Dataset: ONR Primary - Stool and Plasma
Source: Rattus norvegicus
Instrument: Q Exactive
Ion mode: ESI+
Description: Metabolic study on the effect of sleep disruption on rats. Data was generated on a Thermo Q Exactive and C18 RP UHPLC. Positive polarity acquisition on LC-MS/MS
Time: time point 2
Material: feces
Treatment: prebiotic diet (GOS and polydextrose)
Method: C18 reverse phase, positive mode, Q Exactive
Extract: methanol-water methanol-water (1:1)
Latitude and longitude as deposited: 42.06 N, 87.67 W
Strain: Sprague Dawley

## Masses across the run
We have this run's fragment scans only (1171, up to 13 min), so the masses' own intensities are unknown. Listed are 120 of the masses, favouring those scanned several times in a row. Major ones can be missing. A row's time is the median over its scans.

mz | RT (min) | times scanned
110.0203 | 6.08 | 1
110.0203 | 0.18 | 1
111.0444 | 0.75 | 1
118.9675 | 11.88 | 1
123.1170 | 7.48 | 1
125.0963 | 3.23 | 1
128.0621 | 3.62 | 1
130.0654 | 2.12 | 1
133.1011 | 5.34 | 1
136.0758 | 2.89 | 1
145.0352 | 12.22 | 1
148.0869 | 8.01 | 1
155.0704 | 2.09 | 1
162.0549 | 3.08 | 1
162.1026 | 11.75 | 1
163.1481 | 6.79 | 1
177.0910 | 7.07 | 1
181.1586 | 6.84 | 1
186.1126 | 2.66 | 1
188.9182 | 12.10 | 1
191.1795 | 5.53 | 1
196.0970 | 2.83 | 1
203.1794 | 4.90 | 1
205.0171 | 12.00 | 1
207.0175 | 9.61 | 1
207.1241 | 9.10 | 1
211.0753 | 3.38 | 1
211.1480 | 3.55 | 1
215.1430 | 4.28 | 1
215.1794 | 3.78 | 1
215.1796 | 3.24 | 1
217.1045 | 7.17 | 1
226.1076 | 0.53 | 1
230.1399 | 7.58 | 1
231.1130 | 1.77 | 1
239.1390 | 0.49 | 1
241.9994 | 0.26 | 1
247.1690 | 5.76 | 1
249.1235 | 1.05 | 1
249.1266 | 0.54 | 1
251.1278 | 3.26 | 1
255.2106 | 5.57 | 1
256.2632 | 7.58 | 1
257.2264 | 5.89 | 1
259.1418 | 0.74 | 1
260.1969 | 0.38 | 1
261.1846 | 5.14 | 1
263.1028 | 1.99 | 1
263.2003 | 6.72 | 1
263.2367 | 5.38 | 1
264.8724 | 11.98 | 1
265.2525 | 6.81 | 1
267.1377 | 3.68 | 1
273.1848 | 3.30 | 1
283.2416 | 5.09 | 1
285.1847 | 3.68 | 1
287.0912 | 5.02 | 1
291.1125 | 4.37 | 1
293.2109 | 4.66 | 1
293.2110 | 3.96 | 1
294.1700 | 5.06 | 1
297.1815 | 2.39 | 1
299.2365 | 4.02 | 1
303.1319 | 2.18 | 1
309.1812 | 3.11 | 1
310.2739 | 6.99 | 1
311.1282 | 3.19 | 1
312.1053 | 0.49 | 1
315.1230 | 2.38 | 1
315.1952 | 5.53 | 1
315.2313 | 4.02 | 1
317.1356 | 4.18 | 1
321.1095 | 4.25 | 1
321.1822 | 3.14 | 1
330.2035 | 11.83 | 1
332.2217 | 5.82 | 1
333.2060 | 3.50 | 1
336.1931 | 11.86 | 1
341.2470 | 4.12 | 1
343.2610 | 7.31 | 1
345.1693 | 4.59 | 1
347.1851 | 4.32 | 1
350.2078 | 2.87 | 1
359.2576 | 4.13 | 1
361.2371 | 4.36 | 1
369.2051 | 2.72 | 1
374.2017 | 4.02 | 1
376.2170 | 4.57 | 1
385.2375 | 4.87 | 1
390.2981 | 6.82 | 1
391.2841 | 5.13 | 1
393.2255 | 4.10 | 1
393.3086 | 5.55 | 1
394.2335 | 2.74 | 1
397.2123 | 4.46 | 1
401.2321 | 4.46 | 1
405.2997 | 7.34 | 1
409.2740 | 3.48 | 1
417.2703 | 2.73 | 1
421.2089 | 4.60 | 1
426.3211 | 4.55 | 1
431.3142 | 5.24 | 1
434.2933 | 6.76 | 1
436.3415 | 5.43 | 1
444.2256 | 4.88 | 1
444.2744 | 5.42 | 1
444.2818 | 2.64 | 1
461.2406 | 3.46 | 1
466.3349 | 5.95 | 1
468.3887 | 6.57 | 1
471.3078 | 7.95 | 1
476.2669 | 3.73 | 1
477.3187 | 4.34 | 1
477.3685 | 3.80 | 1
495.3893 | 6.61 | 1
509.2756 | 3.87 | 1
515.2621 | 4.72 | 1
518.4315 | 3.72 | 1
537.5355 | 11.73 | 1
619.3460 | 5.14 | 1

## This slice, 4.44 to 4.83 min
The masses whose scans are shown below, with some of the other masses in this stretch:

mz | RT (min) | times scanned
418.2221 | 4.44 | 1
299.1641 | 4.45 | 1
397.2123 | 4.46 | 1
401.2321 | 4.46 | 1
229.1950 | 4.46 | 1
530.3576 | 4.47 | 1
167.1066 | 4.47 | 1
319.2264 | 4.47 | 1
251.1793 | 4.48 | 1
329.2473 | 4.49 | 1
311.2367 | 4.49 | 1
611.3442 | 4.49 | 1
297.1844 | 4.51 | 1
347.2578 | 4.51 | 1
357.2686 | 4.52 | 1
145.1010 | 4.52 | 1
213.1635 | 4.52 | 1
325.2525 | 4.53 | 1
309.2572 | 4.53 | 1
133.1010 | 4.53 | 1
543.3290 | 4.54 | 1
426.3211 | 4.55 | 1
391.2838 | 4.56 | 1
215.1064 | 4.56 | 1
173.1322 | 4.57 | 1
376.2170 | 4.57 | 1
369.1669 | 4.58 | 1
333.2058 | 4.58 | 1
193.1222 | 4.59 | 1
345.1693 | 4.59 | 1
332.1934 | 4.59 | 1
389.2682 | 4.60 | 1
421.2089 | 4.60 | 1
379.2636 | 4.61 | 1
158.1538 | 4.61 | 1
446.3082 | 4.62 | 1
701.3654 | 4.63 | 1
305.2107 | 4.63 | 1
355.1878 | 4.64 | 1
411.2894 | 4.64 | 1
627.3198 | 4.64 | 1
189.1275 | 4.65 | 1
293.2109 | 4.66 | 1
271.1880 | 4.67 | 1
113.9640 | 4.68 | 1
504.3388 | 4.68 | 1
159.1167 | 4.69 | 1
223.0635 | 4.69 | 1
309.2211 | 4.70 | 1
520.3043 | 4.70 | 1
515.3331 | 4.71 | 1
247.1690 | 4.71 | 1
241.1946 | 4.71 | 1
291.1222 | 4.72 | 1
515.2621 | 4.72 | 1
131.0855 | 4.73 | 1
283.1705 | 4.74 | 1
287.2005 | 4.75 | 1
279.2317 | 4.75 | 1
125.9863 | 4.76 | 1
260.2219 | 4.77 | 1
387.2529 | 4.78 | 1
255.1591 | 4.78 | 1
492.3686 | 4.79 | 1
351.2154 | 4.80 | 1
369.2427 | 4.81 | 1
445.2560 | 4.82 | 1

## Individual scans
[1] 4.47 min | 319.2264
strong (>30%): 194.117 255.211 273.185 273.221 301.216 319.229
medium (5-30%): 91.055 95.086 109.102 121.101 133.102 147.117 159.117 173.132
Neutral losses: H2O to 301.216, CH2O2 to 273.221, C2H6O to 273.185, CH2O2 + H2O to 255.211. Fragments with one fitting formula: 159.117 C12H15+, 147.117 C11H15+, 133.102 C10H13+, 121.101 C9H13+, 109.102 C8H13+, 95.086 C7H11+, 91.055 C7H7+. Possible markers: 91.055 (benzyl or tropylium).

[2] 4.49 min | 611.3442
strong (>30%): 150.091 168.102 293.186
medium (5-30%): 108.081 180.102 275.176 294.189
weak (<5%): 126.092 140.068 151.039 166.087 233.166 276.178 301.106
Best ion formula, uncertain: C33H47N4O7+. Estimated probability 0.85.
Peak assignments: m/z 108.081 C7H10N+; m/z 126.092 C7H12NO+; m/z 150.091 C9H12NO+; m/z 168.102 C9H14NO2+; m/z 180.102 C10H14NO2+; m/z 275.176 C16H23N2O2+; m/z 293.186 C16H25N2O3+

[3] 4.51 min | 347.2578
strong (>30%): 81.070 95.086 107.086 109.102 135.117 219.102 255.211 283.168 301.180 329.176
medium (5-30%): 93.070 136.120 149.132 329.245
The ion is C22H35O3+. Estimated probability 1.00. Likely class: Steroids and steroid derivatives.
Peak assignments: m/z 81.070 C6H9+; m/z 93.070 C7H9+; m/z 95.086 C7H11+; m/z 107.086 C8H11+; m/z 109.102 C8H13+; m/z 135.117 C10H15+; m/z 149.132 C11H17+; m/z 219.102 C13H15O3+; m/z 255.211 C19H27+ loss of C3H8O3

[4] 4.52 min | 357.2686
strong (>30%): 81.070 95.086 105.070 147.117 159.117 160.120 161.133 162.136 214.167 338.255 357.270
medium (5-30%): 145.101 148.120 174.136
Fragments with one fitting formula: 174.136 C6H16N5O+, 147.117 C11H15+, 145.101 C11H13+, 105.070 C8H9+, 95.086 C7H11+, 81.070 C6H9+.

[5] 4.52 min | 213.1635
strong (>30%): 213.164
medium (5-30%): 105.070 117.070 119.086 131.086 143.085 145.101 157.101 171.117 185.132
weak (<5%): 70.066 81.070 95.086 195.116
Neutral losses: C2H4 to 185.132, C3H6 to 171.117, C4H8 to 157.101, C5H8 to 145.101. Fragments with one fitting formula: 171.117 C13H15+, 157.101 C12H13+, 143.085 C11H11+, 131.086 C10H11+, 119.086 C9H11+, 117.070 C9H9+, 105.070 C8H9+, 95.086 C7H11+, 81.070 C6H9+.

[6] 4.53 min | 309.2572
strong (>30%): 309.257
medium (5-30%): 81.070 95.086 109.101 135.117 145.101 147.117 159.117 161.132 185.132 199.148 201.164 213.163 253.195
Best ion formula, uncertain: C23H33+. The call may need more than this one scan. Estimated probability 0.53.
Peak assignments: m/z 81.070 C6H9+; m/z 95.086 C7H11+; m/z 109.101 C8H13+; m/z 135.117 C10H15+; m/z 145.101 C11H13+; m/z 147.117 C11H15+; m/z 159.117 C12H15+; m/z 161.132 C12H17+; m/z 185.132 C14H17+; m/z 199.148 C15H19+; m/z 201.164 C15H21+; m/z 213.163 C16H21+ loss of C7H12; m/z 253.195 C19H25+ loss of C4H8; m/z 309.257 C23H33+ precursor

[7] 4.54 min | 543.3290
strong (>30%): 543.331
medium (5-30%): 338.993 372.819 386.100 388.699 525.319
Best ion formula, uncertain: C30H48NaO7+.

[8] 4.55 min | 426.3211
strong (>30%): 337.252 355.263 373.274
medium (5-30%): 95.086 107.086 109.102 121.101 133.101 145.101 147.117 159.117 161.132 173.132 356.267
Likely Muricholic acid, CC(CCC(=O)O)C1CCC2C3C(O)C(O)C4CC(O)CCC4(C)C3CCC12C (C24H40O5, [M+NH4]+). Estimated probability 0.73.
Peak assignments: m/z 95.086 C7H11+; m/z 107.086 C8H11+; m/z 109.102 C8H13+; m/z 121.101 C9H13+; m/z 133.101 C10H13+; m/z 145.101 C11H13+; m/z 147.117 C11H15+; m/z 159.117 C12H15+; m/z 161.132 C12H17+; m/z 173.132 C13H17+; m/z 337.252 C24H33O+; m/z 355.263 C24H35O2+; m/z 373.274 C24H37O3+ loss of 2 H2O + NH3
Ranked candidates for C24H40O5 [M+NH4]+: 0.73 Muricholic acid, CC(CCC(=O)O)C1CCC2C3C(O)C(O)C4CC(O)CCC4(C)C3CCC12C; 0.05 CC(CCC(=O)O)C1CCC2C3C(O)CC4CC(O)CCC4(C)C3C(O)CC12C; 0.22 none of these

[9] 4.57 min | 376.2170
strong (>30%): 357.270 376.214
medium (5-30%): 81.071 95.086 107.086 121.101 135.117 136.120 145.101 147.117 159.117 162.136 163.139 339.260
Fragments with one fitting formula: 159.117 C12H15+, 147.117 C11H15+, 145.101 C11H13+, 135.117 C10H15+, 121.101 C9H13+, 107.086 C8H11+, 95.086 C7H11+, 81.071 C6H9+.

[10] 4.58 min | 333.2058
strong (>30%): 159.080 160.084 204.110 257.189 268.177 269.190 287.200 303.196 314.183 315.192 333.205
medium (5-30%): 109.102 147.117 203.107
C20H29O4+; most likely C20H28O4 as [M+H]+. No structure assigned. Estimated probability 0.90.
Peak assignments: m/z 109.102 C8H13+; m/z 147.117 C11H15+; m/z 159.080 C11H11O+; m/z 203.107 C13H15O2+; m/z 257.189 C18H25O+ loss of C2H4O3; m/z 269.190 C19H25O+ loss of CH2O2 + H2O; m/z 287.200 C19H27O2+ loss of CH2O2; m/z 303.196 C19H27O3+ loss of CH2O; m/z 333.205 C20H29O4+ precursor

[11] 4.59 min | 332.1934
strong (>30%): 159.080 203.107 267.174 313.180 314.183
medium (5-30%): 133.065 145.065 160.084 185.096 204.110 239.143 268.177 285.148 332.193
Tentatively 15-Hydroxy-7-oxodehydroabietic acid, CC(C)(O)c1ccc2c(c1)C(=O)CC1C(C)(C(=O)O)CCCC21C or a related isomer (C20H26O4, [M+H]+). Estimated probability 0.68. Likely class: Prenol lipids. What was isolated is the M+1 isotope of that ion.

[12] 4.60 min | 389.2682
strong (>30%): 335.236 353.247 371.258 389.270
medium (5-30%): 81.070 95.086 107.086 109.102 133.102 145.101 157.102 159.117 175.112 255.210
The ion is C24H37O4+. Estimated probability 1.00.
Peak assignments: m/z 81.070 C6H9+; m/z 95.086 C7H11+; m/z 107.086 C8H11+; m/z 109.102 C8H13+; m/z 133.102 C10H13+; m/z 145.101 C11H13+; m/z 157.102 C12H13+; m/z 159.117 C12H15+; m/z 175.112 C12H15O+; m/z 371.258 C24H35O3+ loss of H2O; m/z 389.270 C24H37O4+ precursor

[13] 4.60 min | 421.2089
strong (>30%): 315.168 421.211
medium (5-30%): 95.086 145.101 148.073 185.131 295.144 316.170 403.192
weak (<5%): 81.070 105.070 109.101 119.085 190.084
Best ion formula, uncertain: C23H30N2NaO4+. Estimated probability 0.68.
Peak assignments: m/z 81.070 C6H9+; m/z 95.086 C7H11+; m/z 105.070 C8H9+; m/z 109.101 C8H13+; m/z 119.085 C9H11+; m/z 145.101 C11H13+; m/z 148.073 C7H11NNaO+; m/z 190.084 C9H13NNaO2+; m/z 315.168 C16H24N2NaO3+; m/z 421.211 C23H30N2NaO4+ precursor

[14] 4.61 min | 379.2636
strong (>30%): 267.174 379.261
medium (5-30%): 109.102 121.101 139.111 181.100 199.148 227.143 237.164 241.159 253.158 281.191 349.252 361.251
Fragments with one fitting formula: 121.101 C9H13+, 109.102 C8H13+.

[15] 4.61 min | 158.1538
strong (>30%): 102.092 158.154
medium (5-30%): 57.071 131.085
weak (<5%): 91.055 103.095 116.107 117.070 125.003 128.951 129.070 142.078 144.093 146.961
C9H20NO+; most likely C9H19NO as [M+H]+. No structure assigned. This scan alone may not settle the call. Estimated probability 0.79.
Peak assignments: m/z 57.071 C4H9+; m/z 102.092 C5H12NO+ loss of C4H8; m/z 158.154 C9H20NO+ precursor

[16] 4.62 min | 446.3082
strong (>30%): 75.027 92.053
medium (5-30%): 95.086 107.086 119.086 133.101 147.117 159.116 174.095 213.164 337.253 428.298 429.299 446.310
Best ion formula, uncertain: C27H44NO2S+. Estimated probability 0.72.
Peak assignments: m/z 75.027 C3H7S+; m/z 92.053 C3H10NS+; m/z 95.086 C7H11+; m/z 107.086 C8H11+; m/z 119.086 C9H11+; m/z 133.101 C10H13+; m/z 147.117 C11H15+; m/z 174.095 C8H16NOS+; m/z 213.164 C16H21+; m/z 337.253 C24H33O+; m/z 428.298 C27H42NOS+ loss of H2O; m/z 446.310 C27H44NO2S+ precursor
Ranked candidates: 0.17 CSCCNC(=O)CCC(C)C1CCC2C3C(O)C(O)C4CC(O)CCC4(C)C3CCC12C as [M+H-2H2O]+; 0.06 CSCCNC(=O)CCC(C)C1CCC2C3C(O)CC4CC(=O)CCC4(C)C3CCC12C as [M+H-H2O]+ (in silico); 0.77 none of these

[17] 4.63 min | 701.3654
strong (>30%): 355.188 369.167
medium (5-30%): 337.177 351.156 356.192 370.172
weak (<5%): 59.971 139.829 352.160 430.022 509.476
Best ion formula, uncertain: C40H54NaO9+. Estimated probability 0.60.
Peak assignments: m/z 337.177 C20H26NaO3+; m/z 351.156 C20H24NaO4+; m/z 355.188 C20H28NaO4+; m/z 369.167 C20H26NaO5+

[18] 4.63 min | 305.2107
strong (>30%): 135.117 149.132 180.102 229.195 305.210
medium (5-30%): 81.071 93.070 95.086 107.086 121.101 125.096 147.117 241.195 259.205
The ion is C19H29O3+. Estimated probability 1.00.
Peak assignments: m/z 81.071 C6H9+; m/z 93.070 C7H9+; m/z 95.086 C7H11+; m/z 107.086 C8H11+; m/z 121.101 C9H13+; m/z 125.096 C8H13O+; m/z 135.117 C10H15+; m/z 147.117 C11H15+; m/z 149.132 C11H17+; m/z 229.195 C17H25+ loss of C2H4O3; m/z 241.195 C18H25+ loss of CH2O2 + H2O; m/z 259.205 C18H27O+ loss of CH2O2; m/z 305.210 C19H29O3+ precursor

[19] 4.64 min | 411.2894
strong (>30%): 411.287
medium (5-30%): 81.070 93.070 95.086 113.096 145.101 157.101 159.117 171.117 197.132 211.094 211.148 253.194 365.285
Neutral losses: CH2O2 to 365.285. Fragments with one fitting formula: 171.117 C13H15+, 159.117 C12H15+, 157.101 C12H13+, 145.101 C11H13+, 113.096 C7H13O+, 95.086 C7H11+, 93.070 C7H9+, 81.070 C6H9+.

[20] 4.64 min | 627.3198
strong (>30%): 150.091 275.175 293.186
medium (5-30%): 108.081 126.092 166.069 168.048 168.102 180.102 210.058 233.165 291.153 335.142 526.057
C33H47N4O6S+; most likely C33H46N4O6S as [M+H]+. No structure assigned. Estimated probability 0.81.
Peak assignments: m/z 108.081 C7H10N+; m/z 126.092 C7H12NO+; m/z 150.091 C9H12NO+; m/z 166.069 C9H12NS+; m/z 168.048 C8H10NOS+; m/z 168.102 C9H14NO2+; m/z 180.102 C10H14NO2+; m/z 210.058 C10H12NO2S+; m/z 233.165 C14H21N2O+; m/z 275.175 C16H23N2O2+; m/z 291.153 C16H23N2OS+; m/z 293.186 C16H25N2O3+; m/z 335.142 C23H17N3+•

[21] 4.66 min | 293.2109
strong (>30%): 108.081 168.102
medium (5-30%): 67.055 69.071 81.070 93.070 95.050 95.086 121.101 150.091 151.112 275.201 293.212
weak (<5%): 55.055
The ion is C18H29O3+. Much of the strong signal is not assigned to this ion.

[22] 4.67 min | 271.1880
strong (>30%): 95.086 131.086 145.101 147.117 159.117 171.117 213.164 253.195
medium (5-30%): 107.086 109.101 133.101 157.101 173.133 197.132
Unassigned.

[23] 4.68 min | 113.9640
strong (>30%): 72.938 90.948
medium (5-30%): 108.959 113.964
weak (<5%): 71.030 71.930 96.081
Reads as iron adduct ion (FeC2H4NO+). Estimated probability 0.97.

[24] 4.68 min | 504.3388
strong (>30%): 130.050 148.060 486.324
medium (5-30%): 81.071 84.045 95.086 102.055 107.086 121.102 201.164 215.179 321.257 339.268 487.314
Neutral losses: NH3 to 487.314. Fragments with one fitting formula: 148.060 C5H10NO4+, 130.050 C5H8NO3+, 121.102 C9H13+, 107.086 C8H11+, 102.055 C4H8NO2+, 95.086 C7H11+, 84.045 C4H6NO+. Possible markers: 84.045 (glutamate or glutamine fragment).

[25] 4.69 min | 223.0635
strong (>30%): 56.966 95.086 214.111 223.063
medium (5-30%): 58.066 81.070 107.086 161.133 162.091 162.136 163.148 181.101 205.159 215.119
Fragments with one fitting formula: 107.086 C8H11+, 95.086 C7H11+, 81.070 C6H9+.

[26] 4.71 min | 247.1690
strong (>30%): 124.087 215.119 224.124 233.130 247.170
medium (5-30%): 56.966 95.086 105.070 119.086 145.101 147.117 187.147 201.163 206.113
The ion is C16H23O2+.

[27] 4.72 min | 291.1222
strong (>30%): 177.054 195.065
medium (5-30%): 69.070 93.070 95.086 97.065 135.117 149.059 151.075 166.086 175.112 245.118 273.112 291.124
C16H19O5+; most likely C16H18O5 as [M+H]+. No structure assigned. Estimated probability 0.78.
Peak assignments: m/z 69.070 C5H9+; m/z 93.070 C7H9+; m/z 95.086 C7H11+; m/z 97.065 C6H9O+; m/z 135.117 C10H15+; m/z 149.059 C9H9O2+; m/z 151.075 C9H11O2+; m/z 175.112 C12H15O+; m/z 177.054 C10H9O3+; m/z 195.065 C10H11O4+ loss of C6H8O; m/z 245.118 C15H17O3+ loss of CH2O2; m/z 273.112 C16H17O4+ loss of H2O; m/z 291.124 C16H19O5+ precursor

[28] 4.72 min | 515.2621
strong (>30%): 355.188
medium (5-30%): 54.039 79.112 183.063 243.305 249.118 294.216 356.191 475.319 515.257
Best ion formula, uncertain: C27H40NaO8+. Estimated probability 0.83.
Peak assignments: m/z 183.063 C7H12NaO4+; m/z 355.188 C20H28NaO4+; m/z 515.257 C27H40NaO8+ precursor

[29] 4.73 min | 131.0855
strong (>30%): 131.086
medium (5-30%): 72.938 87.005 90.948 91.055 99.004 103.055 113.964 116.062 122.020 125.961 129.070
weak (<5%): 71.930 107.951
Neutral losses: C2H4 to 103.055. Fragments with one fitting formula: 129.070 C10H9+, 103.055 C8H7+, 91.055 C7H7+. Possible markers: 91.055 (benzyl or tropylium).

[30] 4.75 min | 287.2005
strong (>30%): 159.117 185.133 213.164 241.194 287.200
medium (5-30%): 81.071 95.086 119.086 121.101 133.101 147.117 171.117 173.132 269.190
The ion is C19H27O2+. Estimated probability 1.00.
Peak assignments: m/z 81.071 C6H9+; m/z 95.086 C7H11+; m/z 119.086 C9H11+; m/z 121.101 C9H13+; m/z 133.101 C10H13+; m/z 147.117 C11H15+; m/z 159.117 C12H15+; m/z 171.117 C13H15+; m/z 173.132 C13H17+; m/z 185.133 C14H17+; m/z 213.164 C16H21+ loss of C3H6O2; m/z 269.190 C19H25O+ loss of H2O; m/z 287.200 C19H27O2+ precursor

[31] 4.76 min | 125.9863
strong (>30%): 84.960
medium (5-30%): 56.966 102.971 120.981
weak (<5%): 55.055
Reads as calcium adduct ion (CaC3H4NO2+). Estimated probability 0.65.

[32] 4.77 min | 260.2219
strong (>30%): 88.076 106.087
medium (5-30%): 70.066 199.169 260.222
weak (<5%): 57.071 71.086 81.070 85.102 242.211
Likely N,N-bis(2-hydroxyethyl)decanamide, CCCCCCCCCC(=O)N(CCO)CCO (C14H29NO3, [M+H]+). Estimated probability 0.77.
Peak assignments: m/z 70.066 C4H8N+; m/z 88.076 C4H10NO+; m/z 106.087 C4H12NO2+ (piece *N(CCO)CCO); m/z 199.169 C12H23O2+ loss of C2H7NO; m/z 260.222 C14H30NO3+ precursor
Ranked candidates for C14H29NO3 [M+H]+: 0.77 N,N-bis(2-hydroxyethyl)decanamide, CCCCCCCCCC(=O)N(CCO)CCO; 0.23 none of these

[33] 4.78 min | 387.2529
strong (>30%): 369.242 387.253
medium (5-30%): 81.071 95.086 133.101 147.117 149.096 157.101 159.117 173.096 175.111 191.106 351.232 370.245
C24H35O4+; most likely C24H34O4 as [M+H]+. No structure assigned.

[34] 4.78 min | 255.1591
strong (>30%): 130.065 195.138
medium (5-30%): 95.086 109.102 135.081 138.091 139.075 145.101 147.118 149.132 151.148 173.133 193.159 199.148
C14H23O4+; most likely C14H22O4 as [M+H]+. No structure assigned. This scan alone may not settle the call. Estimated probability 0.85.
Peak assignments: m/z 95.086 C7H11+; m/z 109.102 C8H13+; m/z 135.081 C9H11O+; m/z 139.075 C8H11O2+; m/z 145.101 C11H13+; m/z 147.118 C11H15+; m/z 149.132 C11H17+; m/z 151.148 C11H19+; m/z 173.133 C13H17+; m/z 193.159 C13H21O+ loss of CH2O3; m/z 195.138 C12H19O2+ loss of C2H4O2

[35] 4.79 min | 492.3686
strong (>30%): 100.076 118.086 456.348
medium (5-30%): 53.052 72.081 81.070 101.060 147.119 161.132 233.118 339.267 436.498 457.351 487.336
Tentatively Val-DCA, CC(C)C(NC(=O)CCC(C)C1CCC2C3CCC4CC(O)CCC4(C)C3CC(O)C12C)C(=O)O or a related isomer (C29H49NO5, [M+H]+). Estimated probability 0.68. Likely class: Steroids and steroid derivatives.
Peak assignments: m/z 72.081 C4H10N+; m/z 81.070 C6H9+; m/z 100.076 C5H10NO+; m/z 101.060 C5H9O2+; m/z 118.086 C5H12NO2+; m/z 161.132 C12H17+; m/z 233.118 C14H17O3+; m/z 456.348 C29H46NO3+ loss of 2 H2O

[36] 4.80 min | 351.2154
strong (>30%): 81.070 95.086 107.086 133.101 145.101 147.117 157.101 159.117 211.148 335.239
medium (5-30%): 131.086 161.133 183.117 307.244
Best ion formula, uncertain: C20H31O5+. Estimated probability 0.64.
Peak assignments: m/z 81.070 C6H9+; m/z 95.086 C7H11+; m/z 107.086 C8H11+; m/z 131.086 C10H11+; m/z 133.101 C10H13+; m/z 145.101 C11H13+; m/z 147.117 C11H15+; m/z 157.101 C12H13+; m/z 159.117 C12H15+; m/z 161.133 C12H17+; m/z 183.117 C14H15+

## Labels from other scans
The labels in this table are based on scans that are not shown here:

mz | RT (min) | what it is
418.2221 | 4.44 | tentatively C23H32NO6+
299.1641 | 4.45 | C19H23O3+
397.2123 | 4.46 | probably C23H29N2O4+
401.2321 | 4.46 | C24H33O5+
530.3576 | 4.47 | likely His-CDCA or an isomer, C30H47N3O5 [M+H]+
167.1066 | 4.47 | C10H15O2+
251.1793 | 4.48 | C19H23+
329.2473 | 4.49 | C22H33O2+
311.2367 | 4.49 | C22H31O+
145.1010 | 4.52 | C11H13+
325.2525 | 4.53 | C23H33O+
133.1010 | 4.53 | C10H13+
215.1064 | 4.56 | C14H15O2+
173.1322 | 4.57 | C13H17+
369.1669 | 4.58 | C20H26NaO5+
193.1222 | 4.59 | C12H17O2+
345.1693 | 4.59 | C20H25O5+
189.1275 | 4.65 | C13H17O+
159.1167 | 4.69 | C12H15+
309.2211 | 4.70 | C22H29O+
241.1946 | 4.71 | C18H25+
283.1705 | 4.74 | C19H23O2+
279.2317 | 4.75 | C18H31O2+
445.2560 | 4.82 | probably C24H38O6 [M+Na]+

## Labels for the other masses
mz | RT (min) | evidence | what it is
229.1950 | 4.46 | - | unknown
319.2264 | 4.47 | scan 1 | unknown
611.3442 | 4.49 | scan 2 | tentatively C33H47N4O7+
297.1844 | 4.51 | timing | probably [M+H-2H2O]+ of the molecule that gives 333.2058 (C20H28O4)
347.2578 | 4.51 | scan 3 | C22H35O3+
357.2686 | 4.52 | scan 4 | unknown
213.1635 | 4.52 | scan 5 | unknown
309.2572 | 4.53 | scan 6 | tentatively C23H33+
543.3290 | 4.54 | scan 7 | tentatively C30H48NaO7+
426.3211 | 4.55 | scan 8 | likely Muricholic acid, C24H40O5 [M+NH4]+
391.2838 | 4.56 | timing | probably [M+H-H2O]+ of the molecule that gives 426.3211 (likely Muricholic acid)
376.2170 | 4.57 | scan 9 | unknown
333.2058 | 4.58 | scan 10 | probably C20H28O4 [M+H]+
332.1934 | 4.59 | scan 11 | perhaps an isotope peak of C20H27O4+
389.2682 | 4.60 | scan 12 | C24H37O4+
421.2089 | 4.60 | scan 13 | tentatively C23H30N2NaO4+
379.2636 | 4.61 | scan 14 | unknown
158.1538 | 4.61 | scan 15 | probably C9H19NO [M+H]+
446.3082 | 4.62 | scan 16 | tentatively C27H44NO2S+
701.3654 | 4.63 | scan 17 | tentatively C40H54NaO9+
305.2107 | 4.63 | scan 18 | C19H29O3+
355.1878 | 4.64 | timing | probably [M+Na]+ of the molecule that gives 333.2058 (C20H28O4)
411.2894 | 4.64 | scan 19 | unknown
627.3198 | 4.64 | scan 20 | probably C33H46N4O6S [M+H]+
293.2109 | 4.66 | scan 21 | probably C18H29O3+ (the spectrum may be mixed)
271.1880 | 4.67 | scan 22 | unknown
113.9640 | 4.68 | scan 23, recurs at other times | probably an iron adduct ion (perhaps background, or a peak's tail)
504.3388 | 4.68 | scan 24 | unknown
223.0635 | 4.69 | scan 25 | unknown
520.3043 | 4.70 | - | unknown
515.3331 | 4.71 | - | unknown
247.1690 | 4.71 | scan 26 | probably C16H23O2+
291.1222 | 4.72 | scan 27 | probably C16H18O5 [M+H]+
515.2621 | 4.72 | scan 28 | tentatively C27H40NaO8+
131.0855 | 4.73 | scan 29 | unknown
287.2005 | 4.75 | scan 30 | C19H27O2+
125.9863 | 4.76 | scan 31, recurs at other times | probably a calcium adduct ion (perhaps background, or a peak's tail)
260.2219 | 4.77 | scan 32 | likely N,N-bis(2-hydroxyethyl)decanamide, C14H29NO3 [M+H]+, usually a lab contaminant
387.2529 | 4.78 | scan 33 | probably C24H34O4 [M+H]+
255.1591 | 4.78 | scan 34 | probably C14H22O4 [M+H]+
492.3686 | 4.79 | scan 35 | tentatively Val-DCA or an isomer, C29H49NO5 [M+H]+
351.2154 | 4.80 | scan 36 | tentatively C20H31O5+
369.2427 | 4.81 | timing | probably [M+H-H2O]+ of the molecule that gives 387.2529 (C24H34O4)

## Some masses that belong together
- At 4.55 min, 2 masses probably come from one molecule, likely Muricholic acid (C24H40O5): 426.3211 [M+NH4]+ and 391.2838 [M+H-H2O]+.
- At 4.58 min, 3 masses probably come from one molecule, C20H28O4: 333.2058 [M+H]+, 355.1878 [M+Na]+ and 297.1844 [M+H-2H2O]+.
- At 4.78 min, 2 masses probably come from one molecule, C24H34O4: 387.2529 [M+H]+ and 369.2427 [M+H-H2O]+.